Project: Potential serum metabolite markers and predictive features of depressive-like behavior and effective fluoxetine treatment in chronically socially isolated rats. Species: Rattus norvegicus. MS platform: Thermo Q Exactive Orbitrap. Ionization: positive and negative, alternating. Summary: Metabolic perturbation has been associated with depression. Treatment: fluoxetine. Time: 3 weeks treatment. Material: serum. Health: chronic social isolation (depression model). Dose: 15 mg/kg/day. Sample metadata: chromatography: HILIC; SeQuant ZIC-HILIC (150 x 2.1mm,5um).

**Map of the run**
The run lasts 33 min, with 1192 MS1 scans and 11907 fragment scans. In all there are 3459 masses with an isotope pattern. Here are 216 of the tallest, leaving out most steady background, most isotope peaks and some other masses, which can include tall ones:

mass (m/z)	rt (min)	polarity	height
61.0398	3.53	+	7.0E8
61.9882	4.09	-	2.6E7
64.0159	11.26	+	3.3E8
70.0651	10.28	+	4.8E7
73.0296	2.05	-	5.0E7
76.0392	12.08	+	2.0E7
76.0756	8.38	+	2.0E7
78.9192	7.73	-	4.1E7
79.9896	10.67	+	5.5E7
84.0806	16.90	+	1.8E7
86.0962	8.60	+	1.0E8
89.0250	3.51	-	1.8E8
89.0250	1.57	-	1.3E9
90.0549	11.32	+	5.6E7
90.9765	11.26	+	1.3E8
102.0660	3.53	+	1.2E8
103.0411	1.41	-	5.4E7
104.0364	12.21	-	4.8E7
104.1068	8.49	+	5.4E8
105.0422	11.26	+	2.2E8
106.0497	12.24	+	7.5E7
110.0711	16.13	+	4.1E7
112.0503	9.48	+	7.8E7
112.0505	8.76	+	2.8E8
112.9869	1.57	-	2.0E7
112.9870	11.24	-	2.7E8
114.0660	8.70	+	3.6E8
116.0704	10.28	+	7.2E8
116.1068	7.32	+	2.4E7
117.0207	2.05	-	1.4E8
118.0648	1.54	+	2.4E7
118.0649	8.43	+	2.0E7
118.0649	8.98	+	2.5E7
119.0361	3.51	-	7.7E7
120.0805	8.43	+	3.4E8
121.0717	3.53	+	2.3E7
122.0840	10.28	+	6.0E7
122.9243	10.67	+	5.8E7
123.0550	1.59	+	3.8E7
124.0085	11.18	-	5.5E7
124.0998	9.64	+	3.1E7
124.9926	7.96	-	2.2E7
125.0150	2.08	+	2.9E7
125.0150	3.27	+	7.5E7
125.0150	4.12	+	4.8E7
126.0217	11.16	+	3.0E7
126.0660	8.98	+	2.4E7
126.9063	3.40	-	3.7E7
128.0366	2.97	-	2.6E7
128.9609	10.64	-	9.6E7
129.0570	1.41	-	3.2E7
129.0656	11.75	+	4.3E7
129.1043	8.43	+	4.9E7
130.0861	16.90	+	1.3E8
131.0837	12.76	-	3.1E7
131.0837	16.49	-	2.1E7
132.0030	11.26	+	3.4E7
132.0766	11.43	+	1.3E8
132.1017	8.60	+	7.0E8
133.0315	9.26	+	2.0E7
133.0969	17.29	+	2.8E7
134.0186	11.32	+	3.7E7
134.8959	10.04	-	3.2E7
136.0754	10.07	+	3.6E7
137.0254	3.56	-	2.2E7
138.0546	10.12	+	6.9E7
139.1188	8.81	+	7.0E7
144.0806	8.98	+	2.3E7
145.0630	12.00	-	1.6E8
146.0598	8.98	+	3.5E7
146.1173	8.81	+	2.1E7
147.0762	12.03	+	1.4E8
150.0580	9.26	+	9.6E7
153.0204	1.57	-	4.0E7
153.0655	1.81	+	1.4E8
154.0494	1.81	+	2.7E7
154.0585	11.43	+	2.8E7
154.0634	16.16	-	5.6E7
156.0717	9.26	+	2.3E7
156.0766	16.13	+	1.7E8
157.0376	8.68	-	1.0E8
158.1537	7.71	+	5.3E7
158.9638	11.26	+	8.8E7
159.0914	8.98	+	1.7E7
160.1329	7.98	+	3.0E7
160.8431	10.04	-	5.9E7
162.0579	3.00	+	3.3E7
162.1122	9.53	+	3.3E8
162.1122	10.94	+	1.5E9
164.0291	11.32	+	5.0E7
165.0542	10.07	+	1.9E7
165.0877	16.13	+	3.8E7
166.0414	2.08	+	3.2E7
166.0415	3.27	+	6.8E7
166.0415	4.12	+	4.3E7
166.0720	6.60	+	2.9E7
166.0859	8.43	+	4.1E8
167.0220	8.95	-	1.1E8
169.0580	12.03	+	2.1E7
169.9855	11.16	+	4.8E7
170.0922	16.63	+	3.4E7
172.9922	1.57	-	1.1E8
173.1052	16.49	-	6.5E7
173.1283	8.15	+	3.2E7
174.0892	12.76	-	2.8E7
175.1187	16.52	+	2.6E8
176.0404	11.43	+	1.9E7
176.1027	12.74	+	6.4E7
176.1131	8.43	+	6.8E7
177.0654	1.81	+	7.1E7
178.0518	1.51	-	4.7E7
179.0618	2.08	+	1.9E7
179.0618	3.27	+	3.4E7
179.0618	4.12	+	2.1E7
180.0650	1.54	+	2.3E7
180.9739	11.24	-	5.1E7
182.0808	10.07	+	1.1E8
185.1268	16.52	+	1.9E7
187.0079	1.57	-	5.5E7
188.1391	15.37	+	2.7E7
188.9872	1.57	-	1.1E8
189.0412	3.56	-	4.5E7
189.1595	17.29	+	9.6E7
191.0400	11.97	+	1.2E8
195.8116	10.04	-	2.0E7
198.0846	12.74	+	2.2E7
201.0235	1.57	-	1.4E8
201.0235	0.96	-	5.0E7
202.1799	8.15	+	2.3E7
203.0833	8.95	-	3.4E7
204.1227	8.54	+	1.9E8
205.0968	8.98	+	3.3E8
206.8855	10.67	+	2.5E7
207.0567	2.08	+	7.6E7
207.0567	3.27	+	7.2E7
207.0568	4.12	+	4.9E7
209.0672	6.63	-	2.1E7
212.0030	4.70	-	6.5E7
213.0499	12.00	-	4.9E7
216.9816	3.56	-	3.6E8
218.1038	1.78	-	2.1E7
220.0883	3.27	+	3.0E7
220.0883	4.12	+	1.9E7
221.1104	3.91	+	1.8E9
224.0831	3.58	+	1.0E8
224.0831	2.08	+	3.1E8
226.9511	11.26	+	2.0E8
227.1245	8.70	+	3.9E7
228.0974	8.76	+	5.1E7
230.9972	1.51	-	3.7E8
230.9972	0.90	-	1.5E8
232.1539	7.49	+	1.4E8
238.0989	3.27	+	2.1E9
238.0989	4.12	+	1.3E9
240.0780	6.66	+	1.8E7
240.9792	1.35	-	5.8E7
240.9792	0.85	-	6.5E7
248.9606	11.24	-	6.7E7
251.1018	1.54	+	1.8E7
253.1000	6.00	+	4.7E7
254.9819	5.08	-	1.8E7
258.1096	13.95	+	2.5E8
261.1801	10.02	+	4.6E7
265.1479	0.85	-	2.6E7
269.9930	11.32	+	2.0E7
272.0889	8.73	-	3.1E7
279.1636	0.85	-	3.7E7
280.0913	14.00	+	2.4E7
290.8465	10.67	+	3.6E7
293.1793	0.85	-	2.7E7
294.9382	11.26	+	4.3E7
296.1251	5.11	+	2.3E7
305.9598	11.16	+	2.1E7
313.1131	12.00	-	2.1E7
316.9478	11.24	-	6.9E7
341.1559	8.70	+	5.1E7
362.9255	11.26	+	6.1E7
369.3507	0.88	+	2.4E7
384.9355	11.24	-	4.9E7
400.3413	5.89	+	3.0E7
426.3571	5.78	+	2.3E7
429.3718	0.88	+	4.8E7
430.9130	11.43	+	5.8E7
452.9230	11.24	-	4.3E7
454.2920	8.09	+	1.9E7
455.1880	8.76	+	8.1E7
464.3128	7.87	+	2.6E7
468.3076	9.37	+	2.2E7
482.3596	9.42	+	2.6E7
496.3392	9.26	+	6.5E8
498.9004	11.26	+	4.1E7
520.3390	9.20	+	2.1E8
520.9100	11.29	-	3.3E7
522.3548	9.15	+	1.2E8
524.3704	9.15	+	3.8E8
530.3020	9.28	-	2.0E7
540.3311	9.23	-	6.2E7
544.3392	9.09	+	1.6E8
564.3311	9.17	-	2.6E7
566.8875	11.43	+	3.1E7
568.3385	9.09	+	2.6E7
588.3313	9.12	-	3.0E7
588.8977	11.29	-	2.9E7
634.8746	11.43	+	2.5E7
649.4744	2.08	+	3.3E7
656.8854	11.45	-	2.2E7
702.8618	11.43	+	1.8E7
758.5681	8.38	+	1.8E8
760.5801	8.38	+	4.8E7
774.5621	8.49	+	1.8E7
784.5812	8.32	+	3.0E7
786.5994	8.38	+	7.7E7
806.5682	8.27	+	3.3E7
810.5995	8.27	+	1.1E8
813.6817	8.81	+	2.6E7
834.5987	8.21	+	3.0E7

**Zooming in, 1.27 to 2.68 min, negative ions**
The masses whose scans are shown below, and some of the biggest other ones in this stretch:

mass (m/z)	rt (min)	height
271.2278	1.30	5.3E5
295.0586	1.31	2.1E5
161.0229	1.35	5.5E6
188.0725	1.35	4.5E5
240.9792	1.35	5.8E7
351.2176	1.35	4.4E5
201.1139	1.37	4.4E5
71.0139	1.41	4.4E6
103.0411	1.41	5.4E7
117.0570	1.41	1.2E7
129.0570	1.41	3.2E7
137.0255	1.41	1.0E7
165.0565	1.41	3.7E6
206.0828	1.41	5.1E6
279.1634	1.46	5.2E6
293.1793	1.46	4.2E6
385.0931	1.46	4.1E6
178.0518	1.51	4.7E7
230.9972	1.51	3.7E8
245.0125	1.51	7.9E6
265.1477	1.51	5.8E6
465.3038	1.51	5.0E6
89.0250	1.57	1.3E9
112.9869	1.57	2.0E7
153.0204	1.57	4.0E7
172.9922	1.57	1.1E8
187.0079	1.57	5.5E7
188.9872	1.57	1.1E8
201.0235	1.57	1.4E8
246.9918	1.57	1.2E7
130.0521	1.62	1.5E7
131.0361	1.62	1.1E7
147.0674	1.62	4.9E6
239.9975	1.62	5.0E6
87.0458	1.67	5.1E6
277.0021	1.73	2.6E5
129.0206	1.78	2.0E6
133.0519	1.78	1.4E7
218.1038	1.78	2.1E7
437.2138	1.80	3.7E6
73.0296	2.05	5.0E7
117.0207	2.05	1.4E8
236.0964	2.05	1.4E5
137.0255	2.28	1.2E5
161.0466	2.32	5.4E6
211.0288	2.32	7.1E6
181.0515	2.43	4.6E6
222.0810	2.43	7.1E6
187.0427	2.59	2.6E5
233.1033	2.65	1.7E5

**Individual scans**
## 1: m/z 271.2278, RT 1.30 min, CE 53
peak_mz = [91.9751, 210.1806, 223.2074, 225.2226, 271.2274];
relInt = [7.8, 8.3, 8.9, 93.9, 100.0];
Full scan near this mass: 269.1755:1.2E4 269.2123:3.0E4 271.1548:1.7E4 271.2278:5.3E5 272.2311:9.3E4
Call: Composition C16H31O3-; not identified further. Confidence 1.00. Class: Fatty Acyls.
Fragment ions:
271.2274 precursor
225.2226 C15H29O- (loss of CH2O2)
223.2074 C15H27O- (loss of CH4O2)

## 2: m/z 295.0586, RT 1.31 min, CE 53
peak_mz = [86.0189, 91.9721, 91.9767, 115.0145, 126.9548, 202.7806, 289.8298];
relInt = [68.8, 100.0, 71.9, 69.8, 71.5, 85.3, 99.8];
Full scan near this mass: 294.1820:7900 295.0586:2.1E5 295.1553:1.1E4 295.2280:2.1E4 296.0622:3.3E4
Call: Reads as inorganic or metal-containing ion. Confidence 0.65.

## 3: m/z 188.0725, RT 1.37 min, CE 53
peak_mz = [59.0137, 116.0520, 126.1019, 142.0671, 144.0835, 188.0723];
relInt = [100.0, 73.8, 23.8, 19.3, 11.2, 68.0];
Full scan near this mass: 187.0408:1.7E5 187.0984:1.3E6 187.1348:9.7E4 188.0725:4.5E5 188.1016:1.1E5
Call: Composition C11H10NO2-; not identified further. Confidence 0.92. Class: Indoles and derivatives.
Fragment ions:
188.0723 precursor
142.0671 C10H8N- (loss of CH2O2)
59.0137 C2H3O2- (loss of C9H7N)

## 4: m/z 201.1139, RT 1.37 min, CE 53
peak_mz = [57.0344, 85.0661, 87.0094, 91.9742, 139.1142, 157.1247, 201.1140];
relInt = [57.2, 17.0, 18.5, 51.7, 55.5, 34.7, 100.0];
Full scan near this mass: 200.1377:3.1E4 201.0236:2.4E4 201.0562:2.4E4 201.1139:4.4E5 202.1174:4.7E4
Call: Composition C10H17O4-; not identified further. Confidence 0.92. Class: Fatty Acyls.
Fragment ions:
201.1140 precursor
157.1247 C9H17O2- (loss of CO2)
139.1142 C9H15O- (loss of CH2O3)
87.0094 C3H3O3- (loss of C7H14O)
85.0661 C5H9O- (loss of C5H8O3)
57.0344 C3H5O- (loss of C7H12O3)

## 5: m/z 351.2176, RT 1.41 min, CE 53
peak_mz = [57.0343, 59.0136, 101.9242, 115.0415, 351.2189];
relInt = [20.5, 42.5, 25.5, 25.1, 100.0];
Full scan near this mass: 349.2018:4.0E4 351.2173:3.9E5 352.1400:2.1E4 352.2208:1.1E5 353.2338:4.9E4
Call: Composition C20H31O5-; not identified further. Confidence 0.95.
Fragment ions:
351.2189 precursor
59.0136 C2H3O2-
57.0343 C3H5O-

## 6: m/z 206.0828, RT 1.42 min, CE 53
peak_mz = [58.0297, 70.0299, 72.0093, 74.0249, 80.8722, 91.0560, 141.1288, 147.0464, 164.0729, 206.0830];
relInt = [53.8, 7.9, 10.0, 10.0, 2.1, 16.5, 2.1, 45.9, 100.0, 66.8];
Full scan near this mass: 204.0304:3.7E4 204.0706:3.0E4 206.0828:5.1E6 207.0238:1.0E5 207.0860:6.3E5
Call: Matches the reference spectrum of N-acetylphenylalanine. Formula C11H13NO3, ion [M-H]-, structure CC(=O)NC(Cc1ccccc1)C(=O)O. (Organic acids and derivatives / Carboxylic acids and derivatives).
Fragment ions:
206.0830 precursor
164.0729 C9H10NO2- (loss of C2H2O)
147.0464 C9H7O2- (loss of C2H5NO)
91.0560 C7H7- (loss of C4H5NO3)
72.0093 C2H2NO2- (loss of C9H10O)
70.0299 C3H4NO- (loss of C8H8O2)
58.0297 C2H4NO- (loss of C9H8O2)

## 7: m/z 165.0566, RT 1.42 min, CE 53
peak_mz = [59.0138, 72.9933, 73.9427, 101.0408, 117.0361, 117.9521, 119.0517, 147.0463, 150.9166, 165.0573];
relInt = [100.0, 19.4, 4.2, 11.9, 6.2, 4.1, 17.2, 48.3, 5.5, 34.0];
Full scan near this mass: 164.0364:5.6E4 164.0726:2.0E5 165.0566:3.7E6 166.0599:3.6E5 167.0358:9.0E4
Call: Precursor loses H2O to 147.0463, CH2O2 to 119.0517, CH2O2 + H2O to 101.0408.

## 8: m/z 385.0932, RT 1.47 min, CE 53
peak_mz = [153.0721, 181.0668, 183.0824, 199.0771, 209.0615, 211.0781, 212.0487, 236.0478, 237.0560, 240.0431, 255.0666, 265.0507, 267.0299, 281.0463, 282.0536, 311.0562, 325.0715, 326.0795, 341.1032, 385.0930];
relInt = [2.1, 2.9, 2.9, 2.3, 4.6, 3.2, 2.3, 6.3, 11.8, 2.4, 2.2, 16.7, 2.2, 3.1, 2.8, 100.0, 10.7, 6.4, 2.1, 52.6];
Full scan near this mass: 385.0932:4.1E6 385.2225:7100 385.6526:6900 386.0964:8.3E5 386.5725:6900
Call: Composition C20H17O8-; not identified further. Confidence 0.94.
Fragment ions:
385.0930 precursor
311.0562 C17H11O6- (loss of C3H6O2)
265.0507 C16H9O4- (loss of C4H8O4)
237.0560 C15H9O3- (loss of C5H8O5)
209.0615 C14H9O2- (loss of C6H8O6)

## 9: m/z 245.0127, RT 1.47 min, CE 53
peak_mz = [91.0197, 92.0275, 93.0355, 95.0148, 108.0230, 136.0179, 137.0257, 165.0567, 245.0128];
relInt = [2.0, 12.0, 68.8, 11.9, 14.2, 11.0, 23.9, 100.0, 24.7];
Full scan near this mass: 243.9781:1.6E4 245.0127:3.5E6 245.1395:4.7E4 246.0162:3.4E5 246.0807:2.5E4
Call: Ion C9H9O6S-, likely [M-H]- of C9H10O6S; structure open. Confidence 1.00. Class: Benzene and substituted derivatives.
Fragment ions:
245.0128 precursor
165.0567 C9H9O3- (loss of SO3)
137.0257 C7H5O3- (loss of C2H4O3S)
136.0179 C7H4O3-•
108.0230 C6H4O2-•
95.0148 C5H3O2- (loss of C4H6O4S)
93.0355 C6H5O- (loss of C3H4O5S)
92.0275 C6H4O-•
Ranked candidates for C9H10O6S [M-H]-:
ethyl 4-hydroxybenzoate sulfate, CCOC(=O)c1ccc(OS(=O)(=O)O)cc1 57%
something else 43%

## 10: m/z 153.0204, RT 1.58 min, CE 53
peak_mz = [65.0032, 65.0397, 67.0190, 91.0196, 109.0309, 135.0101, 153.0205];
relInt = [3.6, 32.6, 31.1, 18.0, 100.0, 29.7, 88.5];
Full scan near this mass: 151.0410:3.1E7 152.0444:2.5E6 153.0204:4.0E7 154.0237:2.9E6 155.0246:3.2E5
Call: Ion C7H5O4-, likely [M-H]- of C7H6O4; structure open. Confidence 0.91.
Fragment ions:
153.0205 precursor
109.0309 C6H5O2- (loss of CO2)
67.0190 C4H3O- (loss of C3H2O3)
65.0397 C5H5- (loss of C2O4)
Ranked candidates for C7H6O4 [M-H]-:
3,5-dihydroxybenzoic acid, O=C(O)c1cc(O)cc(O)c1 13%
2,4-Dihydroxybenzoic acid, O=C(O)c1ccc(O)cc1O 8%
2,6-Dihydroxybenzoic acid, O=C(O)c1c(O)cccc1O 7%
something else 72%

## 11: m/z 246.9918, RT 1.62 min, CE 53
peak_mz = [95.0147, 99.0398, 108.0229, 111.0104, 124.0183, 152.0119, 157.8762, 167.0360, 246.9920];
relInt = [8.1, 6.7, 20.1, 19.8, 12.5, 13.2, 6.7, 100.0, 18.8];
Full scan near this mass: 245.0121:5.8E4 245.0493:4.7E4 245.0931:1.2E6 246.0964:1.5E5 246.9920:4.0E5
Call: Ion C8H7O7S-, likely [M-H]- of C8H8O7S; structure open. Confidence 0.98. Class: Benzene and substituted derivatives.
Fragment ions:
246.9920 precursor
167.0360 C8H7O4- (loss of SO3)
152.0119 C7H4O4-•
108.0229 C6H4O2-•
95.0147 C5H3O2- (loss of C3H4O5S)
Ranked candidates for C8H8O7S [M-H]-:
COC(=O)c1ccc(O)c(OS(=O)(=O)O)c1 (in silico) 12%
COC(=O)c1ccc(OS(=O)(=O)O)c(O)c1 (in silico) 9%
something else 79%

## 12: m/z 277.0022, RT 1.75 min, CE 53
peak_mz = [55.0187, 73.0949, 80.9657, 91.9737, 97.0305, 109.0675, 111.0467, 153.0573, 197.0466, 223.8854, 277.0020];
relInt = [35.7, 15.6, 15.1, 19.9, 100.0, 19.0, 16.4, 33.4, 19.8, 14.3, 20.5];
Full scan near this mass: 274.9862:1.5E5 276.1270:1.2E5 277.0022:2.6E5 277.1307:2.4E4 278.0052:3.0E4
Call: Ion formula probably C9H9O8S-. This ion alone may not settle the call. Confidence 0.86.
Fragment ions:
277.0020 precursor
197.0466 C9H9O5- (loss of SO3)
97.0305 C5H5O2- (loss of C4H4O6S)
80.9657 HO3S- (loss of C9H8O5)
55.0187 C3H3O-

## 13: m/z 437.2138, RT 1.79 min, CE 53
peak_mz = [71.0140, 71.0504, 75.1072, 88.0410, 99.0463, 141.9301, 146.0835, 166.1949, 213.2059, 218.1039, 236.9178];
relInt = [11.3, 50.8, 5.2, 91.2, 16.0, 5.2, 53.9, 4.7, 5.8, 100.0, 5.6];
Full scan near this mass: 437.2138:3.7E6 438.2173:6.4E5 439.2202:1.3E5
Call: Composition C18H33N2O10-; not identified further. Confidence 0.99. Class: Organooxygen compounds.
Fragment ions:
218.1039 C9H16NO5-
146.0835 C6H12NO3-
99.0463 C5H7O2-
88.0410 C3H6NO2-
71.0504 C4H7O-
71.0140 C3H3O2-

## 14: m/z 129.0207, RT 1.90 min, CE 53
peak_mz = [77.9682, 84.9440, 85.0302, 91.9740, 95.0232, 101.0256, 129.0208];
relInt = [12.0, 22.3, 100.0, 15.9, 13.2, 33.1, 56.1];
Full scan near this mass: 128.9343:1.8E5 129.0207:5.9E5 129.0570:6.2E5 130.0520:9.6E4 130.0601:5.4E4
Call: Precursor loses CO to 101.0256. The spectrum may be mixed.

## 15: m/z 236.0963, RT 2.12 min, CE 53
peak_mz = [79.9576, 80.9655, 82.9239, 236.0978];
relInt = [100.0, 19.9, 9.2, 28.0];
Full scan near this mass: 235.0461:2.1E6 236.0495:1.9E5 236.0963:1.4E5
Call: Ion C9H18NO4S-, likely [M-H]- of C9H19NO4S; structure open. A better scan would help confirm this. Confidence 0.80. The spectrum may be mixed.
Fragment ions:
236.0978 precursor
80.9655 HO3S- (loss of C9H17NO)

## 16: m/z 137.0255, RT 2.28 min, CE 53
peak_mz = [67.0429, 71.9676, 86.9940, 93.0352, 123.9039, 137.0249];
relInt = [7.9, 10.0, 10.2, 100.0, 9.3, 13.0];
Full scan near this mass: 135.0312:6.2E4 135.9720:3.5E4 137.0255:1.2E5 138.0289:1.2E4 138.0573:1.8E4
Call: Precursor loses CO2 to 93.0352.

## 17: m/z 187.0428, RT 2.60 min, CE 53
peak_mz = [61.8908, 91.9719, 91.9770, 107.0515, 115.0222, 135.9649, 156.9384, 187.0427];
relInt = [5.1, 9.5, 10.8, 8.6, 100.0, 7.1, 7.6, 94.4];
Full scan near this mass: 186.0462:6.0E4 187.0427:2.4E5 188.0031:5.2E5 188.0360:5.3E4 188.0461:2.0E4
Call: Ranked ion formulas (unconfirmed): C8H11O3S-, score 0.44.

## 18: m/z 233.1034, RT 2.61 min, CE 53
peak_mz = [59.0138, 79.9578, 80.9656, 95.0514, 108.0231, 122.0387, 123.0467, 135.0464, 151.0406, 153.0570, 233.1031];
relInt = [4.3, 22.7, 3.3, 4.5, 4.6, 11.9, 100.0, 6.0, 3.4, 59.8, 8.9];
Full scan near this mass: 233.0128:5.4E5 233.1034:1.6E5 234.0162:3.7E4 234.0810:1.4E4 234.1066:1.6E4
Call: Ion formula probably C10H17O6-. Some main peaks are unassigned, so the spectrum may be mixed. The spectrum may be mixed.

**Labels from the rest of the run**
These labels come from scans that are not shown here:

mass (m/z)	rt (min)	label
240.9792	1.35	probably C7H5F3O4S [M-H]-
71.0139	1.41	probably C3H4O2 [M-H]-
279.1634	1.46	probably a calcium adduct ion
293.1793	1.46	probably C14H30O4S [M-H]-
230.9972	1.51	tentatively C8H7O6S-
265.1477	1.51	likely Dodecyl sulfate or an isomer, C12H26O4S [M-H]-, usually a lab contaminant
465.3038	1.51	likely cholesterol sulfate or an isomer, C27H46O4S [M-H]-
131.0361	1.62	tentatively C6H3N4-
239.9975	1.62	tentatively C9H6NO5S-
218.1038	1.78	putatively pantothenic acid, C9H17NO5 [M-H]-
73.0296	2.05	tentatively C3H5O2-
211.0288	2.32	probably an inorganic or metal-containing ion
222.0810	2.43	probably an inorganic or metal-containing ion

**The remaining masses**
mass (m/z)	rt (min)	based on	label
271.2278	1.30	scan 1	C16H31O3-
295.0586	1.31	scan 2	probably an inorganic or metal-containing ion
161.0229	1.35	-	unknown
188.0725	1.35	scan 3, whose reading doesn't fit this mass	unknown
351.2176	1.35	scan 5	C20H31O5-
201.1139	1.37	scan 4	C10H17O4-
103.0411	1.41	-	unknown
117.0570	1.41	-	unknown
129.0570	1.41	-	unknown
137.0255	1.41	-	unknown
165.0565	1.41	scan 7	unknown
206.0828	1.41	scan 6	putatively N-acetylphenylalanine, C11H13NO3 [M-H]-
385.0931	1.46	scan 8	C20H17O8-
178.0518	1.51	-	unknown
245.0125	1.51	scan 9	probably C9H10O6S [M-H]-
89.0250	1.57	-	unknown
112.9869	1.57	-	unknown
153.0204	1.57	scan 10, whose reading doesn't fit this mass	unknown
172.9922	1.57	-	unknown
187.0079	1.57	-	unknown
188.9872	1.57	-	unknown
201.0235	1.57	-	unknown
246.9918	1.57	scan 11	probably C8H8O7S [M-H]-
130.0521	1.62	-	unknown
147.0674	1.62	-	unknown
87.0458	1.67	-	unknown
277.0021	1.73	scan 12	tentatively C9H9O8S-
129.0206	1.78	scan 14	unknown
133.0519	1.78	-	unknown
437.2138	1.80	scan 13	C18H33N2O10-
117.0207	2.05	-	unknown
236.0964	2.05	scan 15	probably C9H19NO4S [M-H]- (the spectrum may be mixed)
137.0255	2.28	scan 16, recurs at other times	unknown (perhaps background, or a peak's tail)
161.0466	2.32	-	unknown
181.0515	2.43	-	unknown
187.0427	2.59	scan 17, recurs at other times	unknown (perhaps background, or a peak's tail)
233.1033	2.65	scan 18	tentatively C10H17O6- (the spectrum may be mixed)